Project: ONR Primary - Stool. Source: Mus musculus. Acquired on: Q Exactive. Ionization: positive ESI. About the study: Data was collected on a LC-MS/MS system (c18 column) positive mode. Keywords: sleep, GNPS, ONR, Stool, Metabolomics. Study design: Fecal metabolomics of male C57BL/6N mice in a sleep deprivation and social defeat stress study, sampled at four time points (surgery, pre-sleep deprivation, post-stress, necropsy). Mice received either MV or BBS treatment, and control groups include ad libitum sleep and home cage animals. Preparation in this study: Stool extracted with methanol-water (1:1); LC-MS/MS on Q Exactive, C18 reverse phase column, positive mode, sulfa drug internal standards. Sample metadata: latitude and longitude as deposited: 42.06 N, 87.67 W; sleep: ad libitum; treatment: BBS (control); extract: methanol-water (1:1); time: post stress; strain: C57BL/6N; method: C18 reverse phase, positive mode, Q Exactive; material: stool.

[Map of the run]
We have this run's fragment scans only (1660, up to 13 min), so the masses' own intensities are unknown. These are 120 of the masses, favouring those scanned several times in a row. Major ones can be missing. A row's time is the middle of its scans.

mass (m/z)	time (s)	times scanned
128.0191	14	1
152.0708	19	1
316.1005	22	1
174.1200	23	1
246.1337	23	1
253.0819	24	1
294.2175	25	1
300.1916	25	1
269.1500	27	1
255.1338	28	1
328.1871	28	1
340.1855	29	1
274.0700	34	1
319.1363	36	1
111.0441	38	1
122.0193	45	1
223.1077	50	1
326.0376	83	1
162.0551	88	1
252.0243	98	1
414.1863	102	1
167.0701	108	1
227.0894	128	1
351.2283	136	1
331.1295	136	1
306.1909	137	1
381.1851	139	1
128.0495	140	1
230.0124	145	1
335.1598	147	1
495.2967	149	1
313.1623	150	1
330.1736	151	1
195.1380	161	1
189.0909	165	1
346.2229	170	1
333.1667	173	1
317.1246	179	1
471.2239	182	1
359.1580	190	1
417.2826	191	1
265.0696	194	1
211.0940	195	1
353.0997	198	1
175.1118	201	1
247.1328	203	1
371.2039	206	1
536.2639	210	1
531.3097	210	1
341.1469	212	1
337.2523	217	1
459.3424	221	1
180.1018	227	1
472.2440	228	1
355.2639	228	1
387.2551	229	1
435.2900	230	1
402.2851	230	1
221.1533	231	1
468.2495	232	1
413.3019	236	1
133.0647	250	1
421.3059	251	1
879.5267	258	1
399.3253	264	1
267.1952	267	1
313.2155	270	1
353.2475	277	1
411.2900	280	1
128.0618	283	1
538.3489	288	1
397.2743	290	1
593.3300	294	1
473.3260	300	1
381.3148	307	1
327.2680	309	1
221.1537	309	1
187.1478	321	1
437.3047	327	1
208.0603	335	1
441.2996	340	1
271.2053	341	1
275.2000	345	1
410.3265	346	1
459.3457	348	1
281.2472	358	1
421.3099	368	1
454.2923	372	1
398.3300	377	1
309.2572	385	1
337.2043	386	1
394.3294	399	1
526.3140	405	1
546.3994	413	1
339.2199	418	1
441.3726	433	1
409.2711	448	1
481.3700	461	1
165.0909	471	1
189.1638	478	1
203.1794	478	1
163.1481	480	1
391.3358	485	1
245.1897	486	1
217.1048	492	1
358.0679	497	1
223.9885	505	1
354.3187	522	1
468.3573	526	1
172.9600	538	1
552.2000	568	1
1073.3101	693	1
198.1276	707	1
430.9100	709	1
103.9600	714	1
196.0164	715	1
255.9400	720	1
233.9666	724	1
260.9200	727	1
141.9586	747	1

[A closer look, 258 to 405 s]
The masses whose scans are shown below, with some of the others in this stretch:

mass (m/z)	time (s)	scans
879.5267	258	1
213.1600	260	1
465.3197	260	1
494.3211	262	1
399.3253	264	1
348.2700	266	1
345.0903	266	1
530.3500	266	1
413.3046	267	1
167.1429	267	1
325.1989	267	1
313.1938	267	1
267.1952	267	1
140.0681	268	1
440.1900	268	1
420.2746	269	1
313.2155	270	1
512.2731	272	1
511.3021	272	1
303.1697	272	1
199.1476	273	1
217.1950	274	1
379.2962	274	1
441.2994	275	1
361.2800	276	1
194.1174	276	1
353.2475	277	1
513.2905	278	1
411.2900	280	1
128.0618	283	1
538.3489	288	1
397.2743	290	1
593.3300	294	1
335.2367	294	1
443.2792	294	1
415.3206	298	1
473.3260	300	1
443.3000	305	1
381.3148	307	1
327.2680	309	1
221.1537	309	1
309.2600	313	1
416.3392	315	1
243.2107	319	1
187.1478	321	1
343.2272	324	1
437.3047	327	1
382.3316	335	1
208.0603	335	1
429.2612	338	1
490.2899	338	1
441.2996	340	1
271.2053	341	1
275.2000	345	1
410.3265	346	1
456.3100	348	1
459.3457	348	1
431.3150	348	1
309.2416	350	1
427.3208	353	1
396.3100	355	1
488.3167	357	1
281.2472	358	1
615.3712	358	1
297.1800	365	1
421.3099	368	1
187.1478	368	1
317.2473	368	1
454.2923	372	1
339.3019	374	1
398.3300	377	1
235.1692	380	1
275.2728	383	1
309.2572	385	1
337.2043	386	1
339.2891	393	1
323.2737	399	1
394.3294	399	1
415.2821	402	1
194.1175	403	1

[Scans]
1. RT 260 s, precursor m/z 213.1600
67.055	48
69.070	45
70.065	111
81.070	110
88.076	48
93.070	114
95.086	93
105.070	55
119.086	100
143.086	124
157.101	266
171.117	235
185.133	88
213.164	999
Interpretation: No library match. No formula scored well. Fragments with one fitting formula: 119.086 C9H11+, 105.070 C8H9+, 95.086 C7H11+, 93.070 C7H9+, 88.076 C4H10NO+, 81.070 C6H9+, 70.065 C4H8N+, 69.070 C5H9+, 67.055 C5H7+. Often a marker: 70.065 (proline immonium); isomers are possible.

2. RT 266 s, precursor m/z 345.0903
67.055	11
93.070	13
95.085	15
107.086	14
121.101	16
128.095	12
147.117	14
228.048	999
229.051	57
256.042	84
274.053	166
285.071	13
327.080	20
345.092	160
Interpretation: C17H17N2O4S+; most likely C17H16N2O4S as [M+H]+. No structure assigned. A better scan would help confirm this. Estimated probability 0.75.
Annotated peaks:
345.092 C17H17N2O4S+ (precursor)
274.053 C14H12NO3S+ loss of C3H5NO
256.042 C14H10NO2S+ loss of C3H7NO2
228.048 C13H10NOS+ loss of C4H7NO3

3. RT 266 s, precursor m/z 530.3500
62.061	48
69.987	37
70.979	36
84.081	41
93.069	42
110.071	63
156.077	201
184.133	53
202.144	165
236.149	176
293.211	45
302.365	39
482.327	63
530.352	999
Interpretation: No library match. No formula scored well. Fragments with one fitting formula: 156.077 C6H10N3O2+, 110.071 C5H8N3+, 93.069 C7H9+, 84.081 C5H10N+, 62.061 C2H8NO+. Often a marker: 110.071 (histidine immonium), 84.081 (lysine or pipecolate immonium); isomers are possible.

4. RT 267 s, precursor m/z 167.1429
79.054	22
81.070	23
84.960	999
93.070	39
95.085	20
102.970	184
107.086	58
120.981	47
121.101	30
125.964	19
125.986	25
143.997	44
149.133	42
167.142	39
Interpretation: Composition C11H19O+; not identified further. Much of the strong signal is not assigned to this ion.

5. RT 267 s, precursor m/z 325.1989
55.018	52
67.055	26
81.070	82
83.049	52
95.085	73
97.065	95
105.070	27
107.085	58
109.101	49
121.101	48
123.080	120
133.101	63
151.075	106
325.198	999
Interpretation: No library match. Candidate ion formulas, none certain: C16H30NaO5+, score 0.13. Fragments with one fitting formula: 133.101 C10H13+, 123.080 C8H11O+, 121.101 C9H13+, 109.101 C8H13+, 107.085 C8H11+, 105.070 C8H9+, 97.065 C6H9O+, 95.085 C7H11+, 83.049 C5H7O+, 81.070 C6H9+, 67.055 C5H7+, 55.018 C3H3O+.

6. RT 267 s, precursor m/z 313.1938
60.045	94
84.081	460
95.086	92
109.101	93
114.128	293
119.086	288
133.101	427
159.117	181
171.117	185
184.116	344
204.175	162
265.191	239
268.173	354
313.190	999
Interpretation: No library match. Candidate ion formulas, none certain: C16H29N2O2S+, score 0.60. If right, neutral C16H28N2O2S, [M+H]+. Under C16H29N2O2S+: fragment formulas: 268.173 C15H26NOS+, 265.191 C15H25N2O2+, 204.175 C14H22N+, 184.116 C10H18NS+, 171.117 C13H15+, 159.117 C12H15+, 133.101 C10H13+, 119.086 C9H11+, 114.128 C7H16N+, 109.101 C8H13+, 95.086 C7H11+, 84.081 C5H10N+, 60.045 C2H6NO+. Precursor loses CH3NO to 268.173, CH4S to 265.191.

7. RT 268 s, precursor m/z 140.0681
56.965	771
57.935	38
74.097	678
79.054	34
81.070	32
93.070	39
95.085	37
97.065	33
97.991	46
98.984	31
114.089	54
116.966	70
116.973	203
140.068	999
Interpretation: Ion formula probably C5H11NNaO2+. This spectrum alone may not be enough to confirm it. Much of the strong signal is not assigned to this ion.

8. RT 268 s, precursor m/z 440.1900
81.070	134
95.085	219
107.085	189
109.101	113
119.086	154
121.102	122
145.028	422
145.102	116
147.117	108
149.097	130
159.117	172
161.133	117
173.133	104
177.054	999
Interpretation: Ion formula probably C21H30NO9+. This spectrum alone may not be enough to confirm it. Estimated probability 0.59.
Annotated peaks:
177.054 C10H9O3+
173.133 C13H17+
161.133 C12H17+
159.117 C12H15+
147.117 C11H15+
145.102 C11H13+
145.028 C9H5O2+
121.102 C9H13+
119.086 C9H11+
109.101 C8H13+
107.085 C8H11+
95.085 C7H11+
81.070 C6H9+

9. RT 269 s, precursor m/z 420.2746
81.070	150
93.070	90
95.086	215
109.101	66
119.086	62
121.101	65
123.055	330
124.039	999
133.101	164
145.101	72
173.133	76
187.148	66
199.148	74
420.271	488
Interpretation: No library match. No formula scored well. Fragments with one fitting formula: 173.133 C13H17+, 145.101 C11H13+, 133.101 C10H13+, 124.039 C6H6NO2+, 123.055 C6H7N2O+, 121.101 C9H13+, 119.086 C9H11+, 109.101 C8H13+, 95.086 C7H11+, 93.070 C7H9+, 81.070 C6H9+.

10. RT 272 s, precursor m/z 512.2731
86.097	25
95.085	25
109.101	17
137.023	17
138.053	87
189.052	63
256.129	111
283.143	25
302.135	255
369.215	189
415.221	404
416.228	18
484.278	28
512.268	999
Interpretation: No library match. No formula scored well. Fragments with one fitting formula: 95.085 C7H11+, 86.097 C5H12N+.

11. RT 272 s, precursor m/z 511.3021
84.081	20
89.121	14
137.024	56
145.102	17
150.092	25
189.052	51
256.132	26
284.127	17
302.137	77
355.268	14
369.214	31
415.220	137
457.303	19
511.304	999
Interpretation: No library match. No formula scored well. Fragments with one fitting formula: 150.092 C9H12NO+, 145.102 C11H13+, 84.081 C5H10N+.

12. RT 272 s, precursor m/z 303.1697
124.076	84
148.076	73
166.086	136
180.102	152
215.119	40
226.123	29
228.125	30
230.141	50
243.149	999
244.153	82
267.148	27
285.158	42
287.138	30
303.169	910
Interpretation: Tentatively CCC1=C(C)C(=O)NC1=Cc1[nH]c(C)c(CCC(=O)O)c1C or a related isomer (C17H22N2O3, [M+H]+). Estimated probability 0.52. Class: Tetrapyrroles and derivatives.
Chance of each structure for C17H22N2O3 [M+H]+:
CCC1=C(C)C(=O)NC1=Cc1[nH]c(C)c(CCC(=O)O)c1C (0.29)
CCC1=C(CC)C(=Cc2[nH]cc(CCC(=O)O)c2C)NC1=O (0.05)
CCC1=C(C)C(=O)NC1=Cc1cc(C)c(CCCC(=O)O)[nH]1 (0.04)
none of these (0.62)
Annotated peaks:
303.169 C17H23N2O3+ (precursor)
243.149 C15H19N2O+ loss of C2H4O2
180.102 C10H14NO2+ loss of C7H9NO
166.086 C9H12NO2+ loss of C8H11NO
148.076 C9H10NO+ loss of C8H13NO2
124.076 C7H10NO+ loss of C10H13NO2

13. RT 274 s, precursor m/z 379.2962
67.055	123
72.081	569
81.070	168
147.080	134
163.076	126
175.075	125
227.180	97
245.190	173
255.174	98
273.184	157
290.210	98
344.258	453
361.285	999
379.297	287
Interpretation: C22H39N2O3+; most likely C22H38N2O3 as [M+H]+. No structure assigned. Estimated probability 0.88.
Annotated peaks:
379.297 C22H39N2O3+ (precursor)
361.285 C22H37N2O2+ loss of H2O
344.258 C22H34NO2+ loss of H2O + NH3
290.210 C18H28NO2+ loss of C4H11NO
245.190 C17H25O+ loss of C5H14N2O2
175.075 C11H11O2+
163.076 C10H11O2+
147.080 C10H11O+
81.070 C6H9+
72.081 C4H10N+
67.055 C5H7+

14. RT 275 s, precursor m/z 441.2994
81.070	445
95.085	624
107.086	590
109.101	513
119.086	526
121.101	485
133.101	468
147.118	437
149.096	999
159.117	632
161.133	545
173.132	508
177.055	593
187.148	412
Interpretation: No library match. No formula scored well. Fragments with one fitting formula: 173.132 C13H17+, 161.133 C12H17+, 159.117 C12H15+, 149.096 C10H13O+, 147.118 C11H15+, 133.101 C10H13+, 121.101 C9H13+, 119.086 C9H11+, 109.101 C8H13+, 107.086 C8H11+, 95.085 C7H11+, 81.070 C6H9+.

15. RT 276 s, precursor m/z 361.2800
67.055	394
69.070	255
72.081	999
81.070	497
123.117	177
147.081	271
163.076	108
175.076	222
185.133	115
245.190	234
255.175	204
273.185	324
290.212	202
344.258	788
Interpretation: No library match. No formula scored well. Fragments with one fitting formula: 123.117 C9H15+, 81.070 C6H9+, 72.081 C4H10N+, 69.070 C5H9+, 67.055 C5H7+.

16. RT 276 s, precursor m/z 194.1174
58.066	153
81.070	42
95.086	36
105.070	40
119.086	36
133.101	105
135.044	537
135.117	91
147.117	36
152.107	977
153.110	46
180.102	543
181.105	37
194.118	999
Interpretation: Ion formula probably C11H16NO2+. Estimated probability 0.74.
Annotated peaks:
194.118 C11H16NO2+ (precursor)
180.102 C10H14NO2+ loss of CH2
152.107 C9H14NO+ loss of C2H2O
135.117 C10H15+ loss of CHNO2
135.044 C8H7O2+ loss of C3H9N
133.101 C10H13+ loss of CH3NO2
105.070 C8H9+ loss of C3H7NO2
81.070 C6H9+ loss of C5H7NO2
58.066 C3H8N+ loss of C8H8O2

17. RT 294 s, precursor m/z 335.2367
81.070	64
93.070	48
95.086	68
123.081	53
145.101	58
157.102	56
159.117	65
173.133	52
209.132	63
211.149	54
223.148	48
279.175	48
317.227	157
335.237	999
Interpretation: Composition C24H31O+; not identified further. May be an in-source fragment. Estimated probability 0.97.
Annotated peaks:
335.237 C24H31O+ (precursor)
317.227 C24H29+ loss of H2O
279.175 C20H23O+ loss of C4H8
223.148 C17H19+ loss of C7H12O
211.149 C16H19+ loss of C8H12O
209.132 C16H17+ loss of C8H14O
173.133 C13H17+ loss of C11H14O
159.117 C12H15+ loss of C12H16O
157.102 C12H13+ loss of C12H18O
145.101 C11H13+ loss of C13H18O
123.081 C8H11O+
95.086 C7H11+
93.070 C7H9+
81.070 C6H9+

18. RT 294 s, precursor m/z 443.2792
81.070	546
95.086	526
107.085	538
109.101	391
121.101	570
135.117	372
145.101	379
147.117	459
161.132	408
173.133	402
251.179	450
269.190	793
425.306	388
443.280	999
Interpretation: Composition C27H39O5+; not identified further. Estimated probability 0.92.
Annotated peaks:
443.280 C27H39O5+ (precursor)
269.190 C19H25O+ loss of C8H14O4
251.179 C19H23+ loss of C8H16O5
173.133 C13H17+
161.132 C12H17+
147.117 C11H15+
145.101 C11H13+
135.117 C10H15+
121.101 C9H13+
109.101 C8H13+
107.085 C8H11+
95.086 C7H11+
81.070 C6H9+

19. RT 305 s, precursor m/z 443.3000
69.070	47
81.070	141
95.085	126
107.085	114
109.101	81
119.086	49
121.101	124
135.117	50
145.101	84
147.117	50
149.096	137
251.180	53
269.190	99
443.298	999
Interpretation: Formula only (level 4): C24H42O7, [M+H]+.
Annotated peaks:
443.298 C24H43O7+ (precursor)
149.096 C10H13O+
147.117 C11H15+
145.101 C11H13+
135.117 C10H15+
121.101 C9H13+
119.086 C9H11+
109.101 C8H13+
107.085 C8H11+
95.085 C7H11+
81.070 C6H9+
69.070 C5H9+

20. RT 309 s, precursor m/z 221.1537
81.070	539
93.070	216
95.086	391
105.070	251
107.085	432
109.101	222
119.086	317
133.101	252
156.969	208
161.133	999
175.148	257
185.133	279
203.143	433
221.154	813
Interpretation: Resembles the [M+H-H2O]+ spectrum of 1-methyl-4-(6-methylhept-5-en-2-yl)-2,3-dioxabicyclo[2.2.2]oct-5-ene (CC(C)=CCCC(C)C12C=CC(C)(CC1)OO2, m/z 219.1743); the precursor differs by +O -CH2. Ion formula C14H21O2+. The scaffold is a hypothesis.
Annotated peaks:
221.154 C14H21O2+ (precursor)
203.143 C14H19O+ loss of H2O
175.148 C13H19+ loss of CH2O2
161.133 C12H17+ loss of C2H4O2
133.101 C10H13+ loss of C4H8O2
119.086 C9H11+ loss of C5H10O2
109.101 C8H13+ loss of C6H8O2
107.085 C8H11+ loss of C6H10O2
105.070 C8H9+ loss of C6H12O2
95.086 C7H11+ loss of C7H10O2
93.070 C7H9+ loss of C7H12O2
81.070 C6H9+ loss of C8H12O2

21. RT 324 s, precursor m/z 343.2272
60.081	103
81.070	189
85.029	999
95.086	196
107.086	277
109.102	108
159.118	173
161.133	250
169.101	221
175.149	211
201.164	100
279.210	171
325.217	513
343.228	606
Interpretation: Composition C22H31O3+; not identified further. Estimated probability 0.99.
Annotated peaks:
343.228 C22H31O3+ (precursor)
325.217 C22H29O2+ loss of H2O
279.210 C21H27+ loss of CH2O2 + H2O
201.164 C15H21+ loss of C7H10O3
175.149 C13H19+ loss of C9H12O3
169.101 C13H13+ loss of C9H18O3
161.133 C12H17+ loss of C10H14O3
159.118 C12H15+ loss of C10H16O3
109.102 C8H13+
107.086 C8H11+
95.086 C7H11+
85.029 C4H5O2+
81.070 C6H9+

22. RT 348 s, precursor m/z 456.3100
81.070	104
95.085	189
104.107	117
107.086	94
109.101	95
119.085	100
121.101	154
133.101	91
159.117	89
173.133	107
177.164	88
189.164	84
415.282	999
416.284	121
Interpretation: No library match. Candidate ion formulas, none certain: C21H47NO7P+, score 0.15. Fragments with one fitting formula: 173.133 C13H17+, 159.117 C12H15+, 133.101 C10H13+, 121.101 C9H13+, 119.085 C9H11+, 109.101 C8H13+, 107.086 C8H11+, 104.107 C5H14NO+, 95.085 C7H11+, 81.070 C6H9+.

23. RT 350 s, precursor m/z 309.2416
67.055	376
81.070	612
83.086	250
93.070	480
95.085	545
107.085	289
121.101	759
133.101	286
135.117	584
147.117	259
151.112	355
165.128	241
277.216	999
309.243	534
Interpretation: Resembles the [M+H]+ spectrum of FA 18:3;O (m/z 295.2268); the precursor differs by +CH2. Formula C19H32O3, [M+H]+. Suggests one more CH2 (methylated form or homolog). The formula is firmer than the structure.
Annotated peaks:
309.243 C19H33O3+ (precursor)
277.216 C18H29O2+ loss of CH4O
165.128 C11H17O+ loss of C8H16O2
151.112 C10H15O+ loss of C9H18O2
147.117 C11H15+ loss of C8H18O3
135.117 C10H15+ loss of C9H18O3
133.101 C10H13+ loss of C9H20O3
121.101 C9H13+ loss of C10H20O3
107.085 C8H11+
95.085 C7H11+
93.070 C7H9+
83.086 C6H11+
81.070 C6H9+
67.055 C5H7+

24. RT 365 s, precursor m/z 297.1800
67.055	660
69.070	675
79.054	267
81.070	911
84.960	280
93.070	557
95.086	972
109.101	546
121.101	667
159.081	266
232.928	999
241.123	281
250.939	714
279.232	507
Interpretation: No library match. No formula scored well. Fragments with one fitting formula: 121.101 C9H13+, 109.101 C8H13+, 95.086 C7H11+, 93.070 C7H9+, 81.070 C6H9+, 79.054 C6H7+, 69.070 C5H9+, 67.055 C5H7+.

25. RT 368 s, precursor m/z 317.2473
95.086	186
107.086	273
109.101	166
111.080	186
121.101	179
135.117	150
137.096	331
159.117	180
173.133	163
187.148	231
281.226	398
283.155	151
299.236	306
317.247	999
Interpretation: C21H33O2+; most likely C21H32O2 as [M+H]+. No structure assigned. Estimated probability 0.82. Class: Steroids and steroid derivatives.
Chance of each structure for C21H32O2 [M+H]+:
5beta-pregnan-3,20-dione, CC(=O)C1CCC2C3CCC4CC(=O)CCC4(C)C3CCC12C (0.31)
CC1=C2CC(O)CCC2(C)C2CCC3(C)C(=O)C(C)CC3C2C1 (0.11)
CC1=C2CCC3C(CCC4(C)C3CCC4(C)O)C2(C)CCC1=O (0.05)
Aglawone, CC=C1C(=O)CC2C3CCC4CC(O)CCC4(C)C3CCC12C (0.04)
CC(=O)C1(C)CCC2C3CCC4CC(O)CCC45C(CC21C)C35 (0.04)
none of these (0.45)
Annotated peaks:
317.247 C21H33O2+ (precursor)
299.236 C21H31O+ loss of H2O
281.226 C21H29+ loss of 2 H2O
187.148 C14H19+ loss of C7H14O2
173.133 C13H17+ loss of C8H16O2
159.117 C12H15+ loss of C9H18O2
137.096 C9H13O+ loss of C12H20O
135.117 C10H15+ loss of C11H18O2
121.101 C9H13+ loss of C12H20O2
111.080 C7H11O+
109.101 C8H13+
107.086 C8H11+
95.086 C7H11+

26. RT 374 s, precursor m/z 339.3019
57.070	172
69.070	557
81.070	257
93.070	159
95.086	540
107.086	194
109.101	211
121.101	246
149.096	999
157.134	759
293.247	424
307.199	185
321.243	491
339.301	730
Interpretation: Ion formula probably C20H39N2O2+. A better scan would help confirm this. Estimated probability 0.68.
Annotated peaks:
339.301 C20H39N2O2+ (precursor)
293.247 C19H33O2+ loss of CH6N2
157.134 C8H17N2O+ loss of C12H22O
149.096 C10H13O+
121.101 C9H13+
109.101 C8H13+
107.086 C8H11+
95.086 C7H11+
93.070 C7H9+
81.070 C6H9+
69.070 C5H9+
57.070 C4H9+

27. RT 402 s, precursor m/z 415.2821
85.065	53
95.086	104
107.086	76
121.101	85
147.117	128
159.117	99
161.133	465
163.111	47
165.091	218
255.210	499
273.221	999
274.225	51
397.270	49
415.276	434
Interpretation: C24H40NaO4+; most likely C24H40O4 as [M+Na]+. No structure assigned. Estimated probability 0.73.
Chance of each structure for C24H40O4 [M+Na]+:
Deoxycholic acid, CC(CCC(=O)O)C1CCC2C3CCC4CC(O)CCC4(C)C3CC(O)C12C (0.08)
CC(CCC(=O)O)C1CCC2C3CCC4CC(O)CCC4(C)C3C(O)CC12C (0.06)
Avideoxycholic acid, CC(CCC(=O)O)C1C(O)CC2C3CCC4CC(O)CCC4(C)C3CCC21C (0.04)
Isodeoxycholic acid, CC(CCC(=O)O)C1CCC2C3C(O)CC4CCCCC4(C)C3CC(O)C12C (0.04)
ChenoDeoxyCholic acid, CC(CCC(=O)O)C1CCC2C3C(O)CC4CC(O)CCC4(C)C3CCC12C (0.03)
none of these (0.75)
Annotated peaks:
397.270 C24H38NaO3+ loss of H2O
273.221 C19H29O+ loss of C5H11NaO3
255.210 C19H27+
165.091 C10H13O2+
163.111 C11H15O+
161.133 C12H17+
159.117 C12H15+
147.117 C11H15+
121.101 C9H13+
107.086 C8H11+
95.086 C7H11+
85.065 C5H9O+

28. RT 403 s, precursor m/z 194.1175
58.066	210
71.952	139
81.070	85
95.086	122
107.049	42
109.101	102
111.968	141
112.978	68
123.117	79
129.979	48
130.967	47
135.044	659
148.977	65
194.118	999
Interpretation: C11H16NO2+; most likely C11H16NO2 as [M]+. No structure assigned. Estimated probability 0.77.
Chance of each structure for C11H16NO2 [M]+:
(4-carboxyphenyl)methyl-trimethylazanium, C[N+](C)(C)Cc1ccc(C(=O)O)cc1 (0.48)
(3-carboxyphenyl)methyl-trimethylazanium, C[N+](C)(C)Cc1cccc(C(=O)O)c1 (0.03)
none of these (0.49)
Annotated peaks:
194.118 C11H16NO2+ (precursor)
135.044 C8H7O2+ loss of C3H9N
123.117 C9H15+ loss of C2HNO2
109.101 C8H13+ loss of C3H3NO2
107.049 C7H7O+ loss of C4H9NO
95.086 C7H11+ loss of C4H5NO2
81.070 C6H9+ loss of C5H7NO2
58.066 C3H8N+ loss of C8H8O2

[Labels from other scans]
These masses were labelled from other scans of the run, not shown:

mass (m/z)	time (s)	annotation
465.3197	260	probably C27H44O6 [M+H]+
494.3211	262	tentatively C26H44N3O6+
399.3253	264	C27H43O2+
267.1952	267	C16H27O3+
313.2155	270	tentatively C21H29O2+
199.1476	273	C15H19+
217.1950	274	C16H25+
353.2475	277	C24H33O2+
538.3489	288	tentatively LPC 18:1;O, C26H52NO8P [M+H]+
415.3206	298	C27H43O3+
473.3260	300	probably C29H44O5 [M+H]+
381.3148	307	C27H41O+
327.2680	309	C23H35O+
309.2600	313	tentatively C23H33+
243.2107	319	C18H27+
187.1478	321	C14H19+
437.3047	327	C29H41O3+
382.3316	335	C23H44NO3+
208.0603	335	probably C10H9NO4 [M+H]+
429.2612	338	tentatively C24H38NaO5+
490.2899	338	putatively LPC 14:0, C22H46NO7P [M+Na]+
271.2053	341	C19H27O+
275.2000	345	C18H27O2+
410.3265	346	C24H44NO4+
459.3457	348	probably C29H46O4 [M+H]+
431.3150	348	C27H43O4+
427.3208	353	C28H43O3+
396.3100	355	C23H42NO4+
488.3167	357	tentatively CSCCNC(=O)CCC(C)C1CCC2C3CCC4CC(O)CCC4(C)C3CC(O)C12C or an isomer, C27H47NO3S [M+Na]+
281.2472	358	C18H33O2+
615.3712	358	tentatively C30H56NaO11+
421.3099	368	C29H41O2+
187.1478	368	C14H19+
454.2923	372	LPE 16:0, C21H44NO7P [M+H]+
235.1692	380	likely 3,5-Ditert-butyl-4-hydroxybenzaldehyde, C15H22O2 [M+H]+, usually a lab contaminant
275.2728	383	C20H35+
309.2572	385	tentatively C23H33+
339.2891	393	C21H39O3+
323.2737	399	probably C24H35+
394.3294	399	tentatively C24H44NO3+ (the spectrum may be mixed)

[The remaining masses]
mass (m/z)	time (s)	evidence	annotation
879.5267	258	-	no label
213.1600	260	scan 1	no label
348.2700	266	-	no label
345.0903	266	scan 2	probably C17H16N2O4S [M+H]+
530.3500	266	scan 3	no label
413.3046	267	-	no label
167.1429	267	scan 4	probably C11H19O+ (the spectrum may be mixed)
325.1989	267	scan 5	no label
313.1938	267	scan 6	no label
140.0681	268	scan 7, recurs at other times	tentatively C5H11NNaO2+ (the spectrum may be mixed) (perhaps background, or a peak's tail)
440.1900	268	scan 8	tentatively C21H30NO9+
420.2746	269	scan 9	no label
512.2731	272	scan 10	no label
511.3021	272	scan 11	no label
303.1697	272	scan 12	tentatively CCC1=C(C)C(=O)NC1=Cc1[nH]c(C)c(CCC(=O)O)c1C or an isomer, C17H22N2O3 [M+H]+
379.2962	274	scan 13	probably C22H38N2O3 [M+H]+
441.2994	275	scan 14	no label
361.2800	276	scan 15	no label
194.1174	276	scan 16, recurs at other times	tentatively C11H16NO2+ (perhaps background, or a peak's tail)
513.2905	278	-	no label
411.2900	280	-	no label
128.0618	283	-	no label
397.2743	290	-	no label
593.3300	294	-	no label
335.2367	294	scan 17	C24H31O+
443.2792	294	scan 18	C27H39O5+
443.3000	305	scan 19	probably C24H42O7 [M+H]+
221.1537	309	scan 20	C14H21O2+
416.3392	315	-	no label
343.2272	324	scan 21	C22H31O3+
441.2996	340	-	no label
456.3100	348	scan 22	no label
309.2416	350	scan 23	probably C19H32O3 [M+H]+
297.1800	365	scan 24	no label
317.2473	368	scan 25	probably C21H32O2 [M+H]+
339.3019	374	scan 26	tentatively C20H39N2O2+
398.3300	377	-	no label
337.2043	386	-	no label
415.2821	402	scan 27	probably C24H40O4 [M+Na]+
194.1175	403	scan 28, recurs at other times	probably C11H16NO2 [M]+ (perhaps background, or a peak's tail)